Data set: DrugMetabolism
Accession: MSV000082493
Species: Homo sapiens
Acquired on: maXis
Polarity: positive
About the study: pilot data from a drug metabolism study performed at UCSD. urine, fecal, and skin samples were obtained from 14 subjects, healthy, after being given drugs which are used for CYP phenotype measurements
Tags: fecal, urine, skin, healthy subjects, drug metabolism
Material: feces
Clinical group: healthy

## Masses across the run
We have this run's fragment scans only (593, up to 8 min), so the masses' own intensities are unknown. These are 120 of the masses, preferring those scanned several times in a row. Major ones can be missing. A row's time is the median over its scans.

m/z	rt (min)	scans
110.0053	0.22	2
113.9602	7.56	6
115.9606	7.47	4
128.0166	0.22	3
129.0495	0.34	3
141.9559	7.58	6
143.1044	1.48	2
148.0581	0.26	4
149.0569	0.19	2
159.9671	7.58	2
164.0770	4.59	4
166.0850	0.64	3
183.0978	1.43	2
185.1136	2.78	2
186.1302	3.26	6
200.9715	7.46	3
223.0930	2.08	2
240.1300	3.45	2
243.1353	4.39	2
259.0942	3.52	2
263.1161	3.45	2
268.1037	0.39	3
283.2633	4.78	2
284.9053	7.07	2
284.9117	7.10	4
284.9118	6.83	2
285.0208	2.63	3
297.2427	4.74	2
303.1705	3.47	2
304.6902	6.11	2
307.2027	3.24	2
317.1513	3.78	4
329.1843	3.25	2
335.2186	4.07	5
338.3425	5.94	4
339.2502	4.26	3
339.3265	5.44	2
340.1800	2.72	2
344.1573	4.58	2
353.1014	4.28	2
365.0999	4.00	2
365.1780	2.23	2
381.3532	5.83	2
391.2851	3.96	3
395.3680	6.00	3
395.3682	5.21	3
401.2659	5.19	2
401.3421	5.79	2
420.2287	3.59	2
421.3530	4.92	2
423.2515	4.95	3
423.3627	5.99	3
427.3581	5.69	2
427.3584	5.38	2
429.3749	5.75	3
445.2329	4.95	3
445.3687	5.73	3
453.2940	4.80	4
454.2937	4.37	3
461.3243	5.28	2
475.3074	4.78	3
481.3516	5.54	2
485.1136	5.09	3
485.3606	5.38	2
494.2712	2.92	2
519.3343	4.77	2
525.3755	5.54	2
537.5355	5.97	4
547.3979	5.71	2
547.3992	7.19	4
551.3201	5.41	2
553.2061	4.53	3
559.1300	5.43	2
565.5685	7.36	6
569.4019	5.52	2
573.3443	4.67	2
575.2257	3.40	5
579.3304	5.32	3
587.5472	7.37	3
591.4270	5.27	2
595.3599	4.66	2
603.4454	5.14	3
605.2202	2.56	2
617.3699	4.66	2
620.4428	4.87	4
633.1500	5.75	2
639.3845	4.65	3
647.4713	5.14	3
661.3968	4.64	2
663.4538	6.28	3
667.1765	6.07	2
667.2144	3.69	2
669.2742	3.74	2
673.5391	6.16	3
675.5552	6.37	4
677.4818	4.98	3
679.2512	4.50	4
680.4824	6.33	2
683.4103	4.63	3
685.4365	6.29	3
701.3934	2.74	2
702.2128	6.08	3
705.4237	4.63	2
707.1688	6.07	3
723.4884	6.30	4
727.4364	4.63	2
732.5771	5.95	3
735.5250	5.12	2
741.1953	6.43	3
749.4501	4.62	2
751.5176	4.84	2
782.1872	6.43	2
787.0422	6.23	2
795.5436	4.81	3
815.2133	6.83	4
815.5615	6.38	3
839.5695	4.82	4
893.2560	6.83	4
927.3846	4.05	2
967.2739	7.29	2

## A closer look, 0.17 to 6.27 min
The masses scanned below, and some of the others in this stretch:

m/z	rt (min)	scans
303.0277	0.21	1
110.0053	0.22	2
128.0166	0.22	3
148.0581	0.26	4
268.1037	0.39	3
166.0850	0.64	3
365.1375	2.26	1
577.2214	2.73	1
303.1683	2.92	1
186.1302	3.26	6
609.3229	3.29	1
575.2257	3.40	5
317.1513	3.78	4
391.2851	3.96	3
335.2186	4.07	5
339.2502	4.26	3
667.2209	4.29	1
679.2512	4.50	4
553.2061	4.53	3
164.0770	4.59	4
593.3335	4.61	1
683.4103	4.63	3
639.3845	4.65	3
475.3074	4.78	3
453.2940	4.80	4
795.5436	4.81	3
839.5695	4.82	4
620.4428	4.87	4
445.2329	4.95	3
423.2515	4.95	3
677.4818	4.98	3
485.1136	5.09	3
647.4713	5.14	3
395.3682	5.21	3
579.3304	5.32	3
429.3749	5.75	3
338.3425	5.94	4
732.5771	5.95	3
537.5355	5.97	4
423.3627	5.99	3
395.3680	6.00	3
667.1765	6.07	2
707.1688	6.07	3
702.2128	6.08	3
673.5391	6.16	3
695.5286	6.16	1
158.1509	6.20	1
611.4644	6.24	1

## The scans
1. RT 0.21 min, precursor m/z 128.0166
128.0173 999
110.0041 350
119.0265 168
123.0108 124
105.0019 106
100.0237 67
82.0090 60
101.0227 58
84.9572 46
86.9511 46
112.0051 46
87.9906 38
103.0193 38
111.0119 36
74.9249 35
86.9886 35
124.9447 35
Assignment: Ion C5H6NOS+, likely [M+H]+ of C5H5NOS; structure open.

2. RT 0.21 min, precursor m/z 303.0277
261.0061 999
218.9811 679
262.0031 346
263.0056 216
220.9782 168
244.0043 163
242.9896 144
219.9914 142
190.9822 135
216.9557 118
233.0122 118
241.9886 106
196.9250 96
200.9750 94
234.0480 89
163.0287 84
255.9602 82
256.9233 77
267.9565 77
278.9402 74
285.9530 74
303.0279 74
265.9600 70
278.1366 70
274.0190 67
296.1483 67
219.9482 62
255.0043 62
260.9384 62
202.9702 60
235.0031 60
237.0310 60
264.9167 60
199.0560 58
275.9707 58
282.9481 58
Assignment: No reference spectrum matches. Formula candidates: C10H11N2O7S+ 0.40.

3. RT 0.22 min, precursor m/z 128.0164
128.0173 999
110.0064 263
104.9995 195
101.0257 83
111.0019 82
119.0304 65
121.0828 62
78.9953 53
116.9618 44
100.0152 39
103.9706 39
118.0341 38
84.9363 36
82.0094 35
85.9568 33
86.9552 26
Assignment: Ion C5H6NOS+, likely [M+H]+ of C5H5NOS; structure open.

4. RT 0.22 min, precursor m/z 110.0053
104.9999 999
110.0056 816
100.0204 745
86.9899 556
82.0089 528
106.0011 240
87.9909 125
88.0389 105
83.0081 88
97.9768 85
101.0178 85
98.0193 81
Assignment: Comes out with scan 1, and together they fit one molecule, C5H5NOS, as [M+H]+ there and [M+H-H2O]+ here. That would make the ion C5H4NS+.

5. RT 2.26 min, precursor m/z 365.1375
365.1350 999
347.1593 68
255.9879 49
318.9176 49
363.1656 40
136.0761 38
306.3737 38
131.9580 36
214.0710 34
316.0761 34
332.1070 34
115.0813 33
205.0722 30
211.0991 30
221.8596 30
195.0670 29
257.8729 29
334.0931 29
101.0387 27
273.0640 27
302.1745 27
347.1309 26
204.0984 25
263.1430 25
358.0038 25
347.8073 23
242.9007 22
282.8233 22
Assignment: Tentative composition C20H22NaO5+. Another ion of the same compound would help confirm this.

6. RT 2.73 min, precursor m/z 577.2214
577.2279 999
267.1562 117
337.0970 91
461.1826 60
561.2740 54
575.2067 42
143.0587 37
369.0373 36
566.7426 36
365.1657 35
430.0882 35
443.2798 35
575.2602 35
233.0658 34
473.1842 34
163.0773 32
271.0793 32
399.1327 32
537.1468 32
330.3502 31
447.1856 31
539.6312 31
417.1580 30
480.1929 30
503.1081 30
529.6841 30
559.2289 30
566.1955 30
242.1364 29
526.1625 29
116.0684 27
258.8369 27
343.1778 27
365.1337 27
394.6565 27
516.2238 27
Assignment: Tentative composition C27H38NaO12+. Another ion of the same compound would help confirm this.

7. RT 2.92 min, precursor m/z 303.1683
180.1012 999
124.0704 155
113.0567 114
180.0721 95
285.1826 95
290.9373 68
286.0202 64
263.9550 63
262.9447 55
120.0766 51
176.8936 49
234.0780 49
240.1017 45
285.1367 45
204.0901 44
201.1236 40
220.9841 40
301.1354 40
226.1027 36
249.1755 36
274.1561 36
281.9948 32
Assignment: Tentative composition C17H23N2O3+. The call may need more than this one scan.
Chance of each structure for C17H22N2O3 [M+H]+: CCC1=C(C)C(=O)NC1=Cc1[nH]c(C)c(CCC(=O)O)c1C, p=9%; C=CC1=C(C)C(Cc2[nH]cc(CCC(=O)OC)c2C)NC1=O, p=3%; other, p=88%

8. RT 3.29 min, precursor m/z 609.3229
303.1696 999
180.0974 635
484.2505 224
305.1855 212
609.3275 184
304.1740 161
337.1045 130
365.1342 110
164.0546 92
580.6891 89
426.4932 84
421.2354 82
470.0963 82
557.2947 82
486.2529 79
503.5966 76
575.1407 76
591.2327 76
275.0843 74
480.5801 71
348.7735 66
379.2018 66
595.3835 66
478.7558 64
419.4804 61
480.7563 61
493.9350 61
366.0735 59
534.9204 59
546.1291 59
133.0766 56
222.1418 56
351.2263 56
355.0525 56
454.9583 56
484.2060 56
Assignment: Ion C33H45N4O7+, likely [M+H]+ of C33H44N4O7; structure open. This scan alone may not settle the call.
Chance of each structure for C33H44N4O7 [M+H]+: CCC1=C(C)C(Cc2[nH]c(Cc3[nH]c(CC4NC(=O)C(C)=C4CCO)c(C)c3CCC(=O)O)c(CCC(=O)O)c2C)NC1=O, p=19%; CC=C1C(=O)NC(Cc2[nH]c(Cc3[nH]c(=CC4NC(=O)C(C)C4CC)c(=CO)c3CCC(=O)O)c(CCC(=O)O)c2C)C1C, p=3%; CCC1C(=O)NC(Cc2[nH]c(Cc3[nH]c(C=C4NC(=O)C(C)C4CC)c(C)c3CCC(=O)O)c(CCC(=O)O)c2C)C1=CO, p=3%; other, p=75%

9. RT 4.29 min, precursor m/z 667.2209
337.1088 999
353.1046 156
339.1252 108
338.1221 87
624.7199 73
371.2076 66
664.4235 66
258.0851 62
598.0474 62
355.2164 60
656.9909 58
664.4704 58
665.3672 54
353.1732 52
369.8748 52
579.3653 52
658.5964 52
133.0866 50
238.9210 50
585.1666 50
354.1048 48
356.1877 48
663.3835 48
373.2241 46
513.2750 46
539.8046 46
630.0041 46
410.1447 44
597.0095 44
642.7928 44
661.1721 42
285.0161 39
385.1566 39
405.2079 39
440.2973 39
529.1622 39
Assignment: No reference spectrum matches. Formula candidates: C24H44O19P+ 0.11.

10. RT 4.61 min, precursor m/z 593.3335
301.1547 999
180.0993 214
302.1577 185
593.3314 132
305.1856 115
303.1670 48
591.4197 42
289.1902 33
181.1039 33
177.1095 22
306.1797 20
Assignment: Ion C33H45N4O6+, likely [M+H]+ of C33H44N4O6; structure open. Likely class: Tetrapyrroles and derivatives. This scan alone may not settle the call.

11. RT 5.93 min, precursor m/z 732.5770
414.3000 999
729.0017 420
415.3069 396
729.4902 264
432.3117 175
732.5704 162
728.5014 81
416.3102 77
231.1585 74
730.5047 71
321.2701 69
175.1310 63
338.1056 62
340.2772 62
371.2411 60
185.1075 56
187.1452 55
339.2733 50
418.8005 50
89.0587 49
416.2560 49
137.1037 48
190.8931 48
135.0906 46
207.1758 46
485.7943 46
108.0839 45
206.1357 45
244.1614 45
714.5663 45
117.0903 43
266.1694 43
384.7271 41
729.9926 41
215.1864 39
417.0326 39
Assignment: Tentative composition C44H78NO7+.

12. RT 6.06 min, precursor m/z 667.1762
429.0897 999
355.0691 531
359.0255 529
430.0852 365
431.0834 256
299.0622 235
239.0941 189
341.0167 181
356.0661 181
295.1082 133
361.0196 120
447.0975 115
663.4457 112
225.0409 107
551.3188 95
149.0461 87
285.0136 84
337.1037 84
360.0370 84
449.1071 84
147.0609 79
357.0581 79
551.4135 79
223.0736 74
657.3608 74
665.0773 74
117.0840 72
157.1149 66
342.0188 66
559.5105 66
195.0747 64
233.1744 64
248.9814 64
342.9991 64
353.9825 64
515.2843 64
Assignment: Reads as siloxane background ion.

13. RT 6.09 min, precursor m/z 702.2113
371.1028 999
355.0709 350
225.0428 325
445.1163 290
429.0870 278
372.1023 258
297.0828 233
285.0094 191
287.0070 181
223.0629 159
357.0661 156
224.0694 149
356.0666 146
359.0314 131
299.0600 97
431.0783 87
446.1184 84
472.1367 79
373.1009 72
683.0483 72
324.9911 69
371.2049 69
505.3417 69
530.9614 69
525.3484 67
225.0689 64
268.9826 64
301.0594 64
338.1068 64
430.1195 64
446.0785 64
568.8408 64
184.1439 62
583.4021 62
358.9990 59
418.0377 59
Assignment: Reads as siloxane background ion. This scan alone may not settle the call.

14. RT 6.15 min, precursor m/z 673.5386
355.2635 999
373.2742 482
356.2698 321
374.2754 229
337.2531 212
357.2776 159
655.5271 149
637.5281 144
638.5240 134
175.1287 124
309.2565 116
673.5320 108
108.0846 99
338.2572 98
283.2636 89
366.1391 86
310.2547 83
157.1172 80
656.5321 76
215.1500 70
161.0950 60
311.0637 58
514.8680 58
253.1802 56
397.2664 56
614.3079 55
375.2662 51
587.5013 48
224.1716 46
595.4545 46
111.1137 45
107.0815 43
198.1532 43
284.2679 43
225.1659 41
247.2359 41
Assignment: Ion C42H73O6+, likely [M+H]+ of C42H72O6; structure open. Likely class: Steroids and steroid derivatives.

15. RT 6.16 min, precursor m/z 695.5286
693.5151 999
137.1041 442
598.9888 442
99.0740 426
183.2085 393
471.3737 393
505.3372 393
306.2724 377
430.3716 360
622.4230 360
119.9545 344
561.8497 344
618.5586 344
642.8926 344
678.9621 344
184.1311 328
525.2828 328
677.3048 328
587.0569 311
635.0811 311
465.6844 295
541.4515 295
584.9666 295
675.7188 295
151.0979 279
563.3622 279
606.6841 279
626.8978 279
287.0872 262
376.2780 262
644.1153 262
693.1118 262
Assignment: Tentative composition C42H72NaO6+. Another ion of the same compound would help confirm this.

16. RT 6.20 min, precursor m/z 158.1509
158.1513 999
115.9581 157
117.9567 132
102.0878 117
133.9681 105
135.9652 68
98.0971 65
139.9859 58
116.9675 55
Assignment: Reads as inorganic or metal-containing ion. This scan alone may not settle the call.

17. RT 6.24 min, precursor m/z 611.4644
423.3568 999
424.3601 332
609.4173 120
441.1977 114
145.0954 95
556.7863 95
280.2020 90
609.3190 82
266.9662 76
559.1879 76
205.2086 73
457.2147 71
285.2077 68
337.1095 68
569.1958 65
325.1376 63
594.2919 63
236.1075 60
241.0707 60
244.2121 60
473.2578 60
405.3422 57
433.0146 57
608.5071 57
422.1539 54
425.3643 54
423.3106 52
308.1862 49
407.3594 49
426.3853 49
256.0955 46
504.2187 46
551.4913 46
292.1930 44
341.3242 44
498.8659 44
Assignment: Ion C39H63O5+, likely [M+H]+ of C39H62O5; structure open. Likely class: Prenol lipids. This scan alone may not settle the call.

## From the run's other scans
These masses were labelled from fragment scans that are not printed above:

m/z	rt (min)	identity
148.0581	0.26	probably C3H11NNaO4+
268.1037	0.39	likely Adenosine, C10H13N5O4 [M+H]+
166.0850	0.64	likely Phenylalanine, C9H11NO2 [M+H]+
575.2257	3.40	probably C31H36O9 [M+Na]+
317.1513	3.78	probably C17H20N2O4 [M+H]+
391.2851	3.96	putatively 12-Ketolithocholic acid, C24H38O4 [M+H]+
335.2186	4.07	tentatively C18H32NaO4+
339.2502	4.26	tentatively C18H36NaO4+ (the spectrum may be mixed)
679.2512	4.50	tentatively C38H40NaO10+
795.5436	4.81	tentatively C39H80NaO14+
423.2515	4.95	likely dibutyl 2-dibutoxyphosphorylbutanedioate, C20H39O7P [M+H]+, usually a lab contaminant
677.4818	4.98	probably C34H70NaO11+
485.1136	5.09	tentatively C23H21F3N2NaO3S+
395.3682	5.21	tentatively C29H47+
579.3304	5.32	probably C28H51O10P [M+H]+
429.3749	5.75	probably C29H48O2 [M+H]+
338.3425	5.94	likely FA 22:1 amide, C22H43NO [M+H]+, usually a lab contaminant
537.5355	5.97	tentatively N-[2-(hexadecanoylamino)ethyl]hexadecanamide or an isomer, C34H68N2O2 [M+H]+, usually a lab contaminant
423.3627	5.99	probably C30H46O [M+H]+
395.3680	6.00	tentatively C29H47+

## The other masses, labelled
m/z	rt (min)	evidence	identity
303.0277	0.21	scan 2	no label
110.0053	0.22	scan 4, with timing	probably [M+H-H2O]+ of the molecule that gives 128.0166 (C5H5NOS)
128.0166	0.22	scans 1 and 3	probably C5H5NOS [M+H]+
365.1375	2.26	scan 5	tentatively C20H22NaO5+
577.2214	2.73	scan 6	tentatively C27H38NaO12+
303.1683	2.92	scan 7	tentatively C17H23N2O3+
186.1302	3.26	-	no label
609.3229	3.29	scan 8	probably C33H44N4O7 [M+H]+
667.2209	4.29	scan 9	no label
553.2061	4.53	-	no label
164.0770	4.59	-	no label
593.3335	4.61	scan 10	probably C33H44N4O6 [M+H]+
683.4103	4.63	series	probably a PEG-type polymer or detergent, one of a series with steps of C2H4O
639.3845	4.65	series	probably a PEG-type polymer or detergent, one of a series with steps of C2H4O
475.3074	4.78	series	probably a PEG-type polymer or detergent, one of a series with steps of C2H4O
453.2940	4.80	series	probably a PEG-type polymer or detergent, one of a series with steps of C2H4O
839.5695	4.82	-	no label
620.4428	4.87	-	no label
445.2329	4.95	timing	probably [M+Na]+ of the molecule that gives 423.2515 (likely dibutyl 2-dibutoxyphosphorylbutanedioate), usually a lab contaminant
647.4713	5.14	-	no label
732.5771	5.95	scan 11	tentatively C44H78NO7+
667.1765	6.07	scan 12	probably a siloxane background ion
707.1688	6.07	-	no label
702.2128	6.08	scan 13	probably a siloxane background ion
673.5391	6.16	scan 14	probably C42H72O6 [M+H]+
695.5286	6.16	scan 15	tentatively C42H72NaO6+
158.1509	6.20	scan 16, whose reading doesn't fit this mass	no label
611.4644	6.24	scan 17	probably C39H62O5 [M+H]+

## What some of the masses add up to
- At 0.22 min, 2 masses probably come from one molecule, C5H5NOS: 128.0166 [M+H]+ and 110.0053 [M+H-H2O]+.
- At 4.95 min, 2 masses probably come from one molecule, likely dibutyl 2-dibutoxyphosphorylbutanedioate (C20H39O7P), usually a lab contaminant: 423.2515 [M+H]+ and 445.2329 [M+Na]+.